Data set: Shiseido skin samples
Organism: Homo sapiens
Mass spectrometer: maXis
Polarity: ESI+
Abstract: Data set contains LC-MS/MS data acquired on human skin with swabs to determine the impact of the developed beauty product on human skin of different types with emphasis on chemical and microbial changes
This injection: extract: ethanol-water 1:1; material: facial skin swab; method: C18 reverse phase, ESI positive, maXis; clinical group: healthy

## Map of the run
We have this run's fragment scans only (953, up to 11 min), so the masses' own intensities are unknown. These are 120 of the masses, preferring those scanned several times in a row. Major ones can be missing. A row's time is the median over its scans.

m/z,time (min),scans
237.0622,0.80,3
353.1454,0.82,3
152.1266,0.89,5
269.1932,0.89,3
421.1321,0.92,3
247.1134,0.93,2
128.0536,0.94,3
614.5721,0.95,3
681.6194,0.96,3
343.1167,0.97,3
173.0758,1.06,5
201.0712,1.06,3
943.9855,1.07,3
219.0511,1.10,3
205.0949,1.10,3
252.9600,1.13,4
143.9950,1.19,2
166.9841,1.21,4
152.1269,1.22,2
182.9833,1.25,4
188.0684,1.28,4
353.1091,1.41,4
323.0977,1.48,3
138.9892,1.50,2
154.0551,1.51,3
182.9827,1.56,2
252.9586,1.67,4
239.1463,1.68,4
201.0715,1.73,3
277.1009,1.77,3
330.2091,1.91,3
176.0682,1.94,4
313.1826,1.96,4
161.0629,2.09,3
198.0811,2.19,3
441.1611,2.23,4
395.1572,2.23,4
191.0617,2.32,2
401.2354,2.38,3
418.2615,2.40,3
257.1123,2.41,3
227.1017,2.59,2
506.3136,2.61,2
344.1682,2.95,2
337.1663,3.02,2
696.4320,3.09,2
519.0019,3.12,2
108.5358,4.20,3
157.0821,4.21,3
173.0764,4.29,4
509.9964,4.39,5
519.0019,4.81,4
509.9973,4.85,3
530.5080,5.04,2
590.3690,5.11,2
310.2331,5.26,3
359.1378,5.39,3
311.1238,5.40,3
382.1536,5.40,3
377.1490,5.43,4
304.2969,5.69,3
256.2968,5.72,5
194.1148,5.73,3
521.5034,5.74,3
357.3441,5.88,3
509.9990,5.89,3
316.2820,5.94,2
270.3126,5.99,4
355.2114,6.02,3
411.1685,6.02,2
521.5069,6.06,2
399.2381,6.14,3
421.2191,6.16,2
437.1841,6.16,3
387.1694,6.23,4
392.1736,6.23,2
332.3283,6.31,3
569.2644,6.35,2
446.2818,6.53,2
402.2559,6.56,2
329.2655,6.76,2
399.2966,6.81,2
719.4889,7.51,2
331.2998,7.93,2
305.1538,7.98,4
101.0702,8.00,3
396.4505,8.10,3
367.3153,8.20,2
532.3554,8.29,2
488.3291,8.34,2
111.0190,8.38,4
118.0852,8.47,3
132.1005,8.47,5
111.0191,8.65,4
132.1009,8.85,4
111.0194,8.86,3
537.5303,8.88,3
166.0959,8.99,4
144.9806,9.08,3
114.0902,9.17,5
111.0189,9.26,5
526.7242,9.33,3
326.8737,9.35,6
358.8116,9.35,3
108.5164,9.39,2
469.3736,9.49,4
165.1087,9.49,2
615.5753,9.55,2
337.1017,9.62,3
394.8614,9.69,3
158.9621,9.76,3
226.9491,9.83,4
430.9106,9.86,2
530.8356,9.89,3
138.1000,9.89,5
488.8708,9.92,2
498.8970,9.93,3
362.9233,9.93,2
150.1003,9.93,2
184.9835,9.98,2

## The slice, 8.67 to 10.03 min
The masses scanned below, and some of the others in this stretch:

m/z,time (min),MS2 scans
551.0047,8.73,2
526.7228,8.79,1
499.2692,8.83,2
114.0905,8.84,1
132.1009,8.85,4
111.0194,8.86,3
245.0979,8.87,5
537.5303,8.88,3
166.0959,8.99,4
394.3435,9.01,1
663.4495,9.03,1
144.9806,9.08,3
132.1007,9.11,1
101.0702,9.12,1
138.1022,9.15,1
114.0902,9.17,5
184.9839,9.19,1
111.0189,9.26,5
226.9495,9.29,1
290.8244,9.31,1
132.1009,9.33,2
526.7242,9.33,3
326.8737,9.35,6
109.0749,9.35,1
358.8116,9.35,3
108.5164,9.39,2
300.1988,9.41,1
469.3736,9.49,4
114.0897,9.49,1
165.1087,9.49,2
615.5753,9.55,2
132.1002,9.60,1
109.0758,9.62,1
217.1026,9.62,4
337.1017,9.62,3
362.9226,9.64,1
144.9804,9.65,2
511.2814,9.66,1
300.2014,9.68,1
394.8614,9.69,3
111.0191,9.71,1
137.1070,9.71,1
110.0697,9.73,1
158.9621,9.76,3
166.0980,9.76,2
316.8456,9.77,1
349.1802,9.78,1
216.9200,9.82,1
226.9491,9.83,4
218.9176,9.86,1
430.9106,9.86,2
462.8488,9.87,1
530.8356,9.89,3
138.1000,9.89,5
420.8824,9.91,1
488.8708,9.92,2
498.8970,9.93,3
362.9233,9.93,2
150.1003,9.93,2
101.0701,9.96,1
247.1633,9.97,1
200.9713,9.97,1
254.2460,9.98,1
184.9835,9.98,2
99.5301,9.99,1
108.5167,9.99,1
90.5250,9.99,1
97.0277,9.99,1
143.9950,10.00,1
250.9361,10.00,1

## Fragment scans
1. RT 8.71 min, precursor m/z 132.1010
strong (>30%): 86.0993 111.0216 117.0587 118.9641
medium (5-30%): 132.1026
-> Best ion formula, uncertain: C6H14NO2+.

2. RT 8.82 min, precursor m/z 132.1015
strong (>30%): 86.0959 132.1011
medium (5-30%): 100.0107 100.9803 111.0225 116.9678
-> Ion C6H14NO2+, likely [M+H]+ of C6H13NO2; structure open. Confidence 0.90. Class: Carboxylic acids and derivatives.
Ranked candidates for C6H13NO2 [M+H]+:
Isoleucine, CCC(C)C(N)C(=O)O (0.27)
Leucine, CC(C)CC(N)C(=O)O (0.04)
other (0.69)
Peak formulas, by exact mass:
m/z 132.1011 C6H14NO2+ precursor
m/z 86.0959 C5H12N+ (loss of CH2O2)

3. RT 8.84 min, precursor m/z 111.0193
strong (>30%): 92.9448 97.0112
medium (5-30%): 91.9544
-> Best ion formula, uncertain: C2H8O3P+. A better scan would help confirm this.

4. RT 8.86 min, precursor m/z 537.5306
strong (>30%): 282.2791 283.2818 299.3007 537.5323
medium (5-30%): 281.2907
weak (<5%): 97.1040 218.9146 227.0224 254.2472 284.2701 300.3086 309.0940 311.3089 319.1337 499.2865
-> [M+H]+ of C34H68N2O2; a weak lead is N-[2-(hexadecanoylamino)ethyl]hexadecanamide, CCCCCCCCCCCCCCCC(=O)NCCNC(=O)CCCCCCCCCCCCCCC or something close to it. Confidence 0.59. Class: Fatty Acyls. A better scan would help confirm this.
Peak formulas, by exact mass:
m/z 537.5323 C34H69N2O2+ precursor
m/z 282.2791 C18H36NO+

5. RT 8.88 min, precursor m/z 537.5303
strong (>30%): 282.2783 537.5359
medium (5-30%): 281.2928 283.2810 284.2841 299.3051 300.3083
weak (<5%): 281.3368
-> [M+H]+ of C34H68N2O2; a weak lead is N-[2-(hexadecanoylamino)ethyl]hexadecanamide, CCCCCCCCCCCCCCCC(=O)NCCNC(=O)CCCCCCCCCCCCCCC or something close to it. Confidence 0.67. Class: Fatty Acyls.
Peak formulas, by exact mass:
m/z 537.5359 C34H69N2O2+ precursor
m/z 299.3051 C18H39N2O+
m/z 282.2783 C18H36NO+
m/z 281.2928 C18H37N2+

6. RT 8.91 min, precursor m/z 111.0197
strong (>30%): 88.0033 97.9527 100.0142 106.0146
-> Best ion formula, uncertain: C2H8O3P+. A better scan would help confirm this.

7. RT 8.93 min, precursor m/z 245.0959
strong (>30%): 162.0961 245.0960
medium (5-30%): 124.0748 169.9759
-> Best ion formula, uncertain: C10H17N2O3S+. Confidence 0.51.
Peak formulas, by exact mass:
m/z 245.0960 C10H17N2O3S+ precursor
m/z 162.0961 C7H16NOS+ (loss of C3HNO2)
m/z 124.0748 C7H10NO+

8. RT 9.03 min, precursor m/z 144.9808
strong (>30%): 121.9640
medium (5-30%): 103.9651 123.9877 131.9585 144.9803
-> Likely inorganic or metal-containing ion. Confidence 0.80.

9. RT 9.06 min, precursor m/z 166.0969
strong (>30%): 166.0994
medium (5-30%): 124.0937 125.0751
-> Best ion formula, uncertain: C8H12N3O+. A better scan would help confirm this.

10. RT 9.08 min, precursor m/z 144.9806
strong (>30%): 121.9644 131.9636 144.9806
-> Probably not a sample metabolite as such: iron adduct ion, FeC3H7NO2+. A better scan would help confirm this. Confidence 0.92.

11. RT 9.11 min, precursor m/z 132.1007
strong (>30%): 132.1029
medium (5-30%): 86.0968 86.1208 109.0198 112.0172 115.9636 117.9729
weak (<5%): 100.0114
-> Best ion formula, uncertain: C6H14NO2+. A better scan would help confirm this.

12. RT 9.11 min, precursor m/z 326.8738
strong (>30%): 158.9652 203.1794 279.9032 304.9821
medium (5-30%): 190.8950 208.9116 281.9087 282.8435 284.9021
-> Probably not a sample metabolite as such: salt cluster ion, C2H4O4Cl2F3Na3K+. A better scan would help confirm this. Confidence 0.91.

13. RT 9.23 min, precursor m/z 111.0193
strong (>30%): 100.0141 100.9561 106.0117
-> Best ion formula, uncertain: C2H8O3P+. A better scan would help confirm this.

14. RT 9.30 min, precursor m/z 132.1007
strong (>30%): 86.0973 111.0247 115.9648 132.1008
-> Best ion formula, uncertain: C6H14NO2+.

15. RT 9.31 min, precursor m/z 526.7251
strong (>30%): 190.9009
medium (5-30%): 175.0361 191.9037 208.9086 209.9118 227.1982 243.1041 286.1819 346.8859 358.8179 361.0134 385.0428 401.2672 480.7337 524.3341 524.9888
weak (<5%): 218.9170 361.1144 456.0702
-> Likely inorganic or metal-containing ion. A better scan would help confirm this. Confidence 0.74.

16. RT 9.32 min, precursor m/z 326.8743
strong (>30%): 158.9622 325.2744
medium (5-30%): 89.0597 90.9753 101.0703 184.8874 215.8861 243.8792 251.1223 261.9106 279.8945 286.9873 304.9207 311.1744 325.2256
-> Likely inorganic or metal-containing ion. A better scan would help confirm this. Confidence 0.65.

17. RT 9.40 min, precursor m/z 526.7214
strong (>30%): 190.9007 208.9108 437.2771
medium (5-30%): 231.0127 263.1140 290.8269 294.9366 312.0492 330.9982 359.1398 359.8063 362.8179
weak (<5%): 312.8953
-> Likely inorganic or metal-containing ion. A better scan would help confirm this. Confidence 0.69.

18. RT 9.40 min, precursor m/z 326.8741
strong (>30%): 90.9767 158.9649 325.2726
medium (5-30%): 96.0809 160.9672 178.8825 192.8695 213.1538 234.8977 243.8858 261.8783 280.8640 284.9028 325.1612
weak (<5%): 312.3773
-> Likely inorganic or metal-containing ion. A better scan would help confirm this. Confidence 0.71.

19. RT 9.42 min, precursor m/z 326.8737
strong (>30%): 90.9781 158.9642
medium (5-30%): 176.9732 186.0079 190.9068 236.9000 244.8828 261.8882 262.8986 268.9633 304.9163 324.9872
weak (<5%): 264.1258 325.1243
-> Likely inorganic or metal-containing ion. A better scan would help confirm this. Confidence 0.76.

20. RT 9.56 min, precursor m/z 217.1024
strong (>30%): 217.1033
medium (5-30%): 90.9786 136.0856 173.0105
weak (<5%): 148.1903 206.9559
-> Likely inorganic or metal-containing ion. A better scan would help confirm this. Confidence 0.72.

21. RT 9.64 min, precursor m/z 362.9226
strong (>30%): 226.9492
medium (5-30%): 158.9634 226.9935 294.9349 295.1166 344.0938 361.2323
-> Likely salt cluster ion. A better scan would help confirm this. Confidence 0.76.

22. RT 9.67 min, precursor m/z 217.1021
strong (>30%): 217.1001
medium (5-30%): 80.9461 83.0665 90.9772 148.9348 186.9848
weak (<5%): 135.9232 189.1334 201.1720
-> Likely inorganic or metal-containing ion. A better scan would help confirm this. Confidence 0.55.

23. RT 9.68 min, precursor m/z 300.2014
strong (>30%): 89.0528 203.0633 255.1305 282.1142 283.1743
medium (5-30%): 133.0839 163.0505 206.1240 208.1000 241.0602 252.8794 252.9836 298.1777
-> Composition C12H30NO7+; not identified further. A better scan would help confirm this. Some main peaks are unassigned, so the spectrum may be mixed.

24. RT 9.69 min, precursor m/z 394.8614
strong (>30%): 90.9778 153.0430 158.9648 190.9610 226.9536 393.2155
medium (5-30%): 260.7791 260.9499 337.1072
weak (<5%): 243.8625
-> Likely inorganic or metal-containing ion. Confidence 0.80.

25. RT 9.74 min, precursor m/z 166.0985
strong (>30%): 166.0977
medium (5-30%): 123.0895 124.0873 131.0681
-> Composition C8H12N3O+; not identified further. A better scan would help confirm this.

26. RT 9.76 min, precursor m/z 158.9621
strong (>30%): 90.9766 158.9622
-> Likely salt cluster ion. A better scan would help confirm this. Confidence 0.90.

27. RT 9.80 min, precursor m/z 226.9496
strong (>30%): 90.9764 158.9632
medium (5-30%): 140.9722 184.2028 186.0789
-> Likely salt cluster ion. A better scan would help confirm this. Confidence 0.94.

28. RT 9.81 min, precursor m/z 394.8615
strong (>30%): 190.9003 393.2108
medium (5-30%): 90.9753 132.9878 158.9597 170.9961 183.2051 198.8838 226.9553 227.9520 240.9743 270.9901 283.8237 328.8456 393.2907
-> Probably not a sample metabolite as such: salt cluster ion, C3H7O8Cl2Na5K+. A better scan would help confirm this. Confidence 0.94.

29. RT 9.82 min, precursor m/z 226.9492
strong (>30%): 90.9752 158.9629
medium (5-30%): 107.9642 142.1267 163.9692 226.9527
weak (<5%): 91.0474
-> Likely salt cluster ion. A better scan would help confirm this. Confidence 0.92.

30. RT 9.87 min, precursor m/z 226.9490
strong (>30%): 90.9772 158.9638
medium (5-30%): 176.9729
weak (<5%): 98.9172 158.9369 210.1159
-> Likely salt cluster ion. A better scan would help confirm this. Confidence 0.93.

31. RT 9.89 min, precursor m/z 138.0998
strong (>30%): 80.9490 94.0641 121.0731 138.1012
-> Best ion formula, uncertain: C5H13N3Na+. Confidence 0.51.
Peak formulas, by exact mass:
m/z 138.1012 C5H13N3Na+ precursor
m/z 121.0731 C5H10N2Na+ (loss of NH3)
m/z 94.0641 C4H9NNa+ (loss of CH4N2)

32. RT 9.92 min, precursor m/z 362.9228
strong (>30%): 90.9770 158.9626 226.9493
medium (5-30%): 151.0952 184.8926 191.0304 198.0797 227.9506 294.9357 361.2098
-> Likely salt cluster ion. Confidence 0.80.

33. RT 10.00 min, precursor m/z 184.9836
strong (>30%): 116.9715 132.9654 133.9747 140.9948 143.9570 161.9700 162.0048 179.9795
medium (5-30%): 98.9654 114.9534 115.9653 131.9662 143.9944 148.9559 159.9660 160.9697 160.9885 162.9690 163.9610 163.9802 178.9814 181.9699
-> Likely inorganic or metal-containing ion. A better scan would help confirm this. Confidence 0.74.

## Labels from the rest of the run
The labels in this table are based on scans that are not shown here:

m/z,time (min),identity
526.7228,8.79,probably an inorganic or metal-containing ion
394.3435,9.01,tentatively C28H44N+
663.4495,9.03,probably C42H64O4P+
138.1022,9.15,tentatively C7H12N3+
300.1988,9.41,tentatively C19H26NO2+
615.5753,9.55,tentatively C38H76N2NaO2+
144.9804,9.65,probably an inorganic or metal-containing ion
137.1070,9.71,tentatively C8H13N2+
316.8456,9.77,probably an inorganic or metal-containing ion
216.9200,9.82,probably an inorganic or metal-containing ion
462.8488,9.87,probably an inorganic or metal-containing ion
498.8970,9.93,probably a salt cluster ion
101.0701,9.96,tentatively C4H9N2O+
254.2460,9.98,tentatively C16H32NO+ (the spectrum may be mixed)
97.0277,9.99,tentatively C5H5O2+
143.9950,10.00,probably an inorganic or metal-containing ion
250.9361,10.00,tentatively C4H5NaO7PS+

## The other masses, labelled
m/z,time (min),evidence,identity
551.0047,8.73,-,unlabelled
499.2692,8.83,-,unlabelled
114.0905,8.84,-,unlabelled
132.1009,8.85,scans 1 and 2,probably C6H13NO2 [M+H]+
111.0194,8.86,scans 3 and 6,tentatively C2H8O3P+
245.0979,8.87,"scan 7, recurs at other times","tentatively C10H17N2O3S+ (perhaps background, or a peak's tail)"
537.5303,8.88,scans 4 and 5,"tentatively N-[2-(hexadecanoylamino)ethyl]hexadecanamide or an isomer, C34H68N2O2 [M+H]+, usually a lab contaminant"
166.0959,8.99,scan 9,tentatively C8H12N3O+
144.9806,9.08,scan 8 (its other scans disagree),probably an inorganic or metal-containing ion
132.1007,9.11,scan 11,tentatively C6H14NO2+
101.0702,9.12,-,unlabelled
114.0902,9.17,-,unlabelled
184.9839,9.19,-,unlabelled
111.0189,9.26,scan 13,tentatively C2H8O3P+
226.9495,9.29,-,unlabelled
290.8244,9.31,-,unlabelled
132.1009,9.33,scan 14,tentatively C6H14NO2+
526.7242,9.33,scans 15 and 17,probably an inorganic or metal-containing ion
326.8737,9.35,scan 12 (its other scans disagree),probably a salt cluster ion
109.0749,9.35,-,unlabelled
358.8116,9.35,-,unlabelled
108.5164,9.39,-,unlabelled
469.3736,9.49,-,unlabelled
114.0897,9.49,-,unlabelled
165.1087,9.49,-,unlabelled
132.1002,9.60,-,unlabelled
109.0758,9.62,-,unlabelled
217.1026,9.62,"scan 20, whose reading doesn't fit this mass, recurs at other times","unlabelled (perhaps background, or a peak's tail)"
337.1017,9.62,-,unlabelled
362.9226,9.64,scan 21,probably a salt cluster ion
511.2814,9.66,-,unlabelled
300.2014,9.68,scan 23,probably C12H30NO7+ (the spectrum may be mixed)
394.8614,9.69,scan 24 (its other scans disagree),probably an inorganic or metal-containing ion
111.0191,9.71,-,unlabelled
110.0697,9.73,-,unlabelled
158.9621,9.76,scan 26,probably a salt cluster ion
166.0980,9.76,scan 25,probably C8H12N3O+
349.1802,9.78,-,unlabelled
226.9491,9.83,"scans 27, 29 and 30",probably a salt cluster ion
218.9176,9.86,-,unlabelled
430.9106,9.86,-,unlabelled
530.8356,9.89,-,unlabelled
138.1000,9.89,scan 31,tentatively C5H13N3Na+
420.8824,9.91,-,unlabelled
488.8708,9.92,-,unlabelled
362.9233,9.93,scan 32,probably a salt cluster ion
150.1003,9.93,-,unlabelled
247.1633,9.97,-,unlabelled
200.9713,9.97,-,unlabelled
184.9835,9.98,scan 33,probably an inorganic or metal-containing ion
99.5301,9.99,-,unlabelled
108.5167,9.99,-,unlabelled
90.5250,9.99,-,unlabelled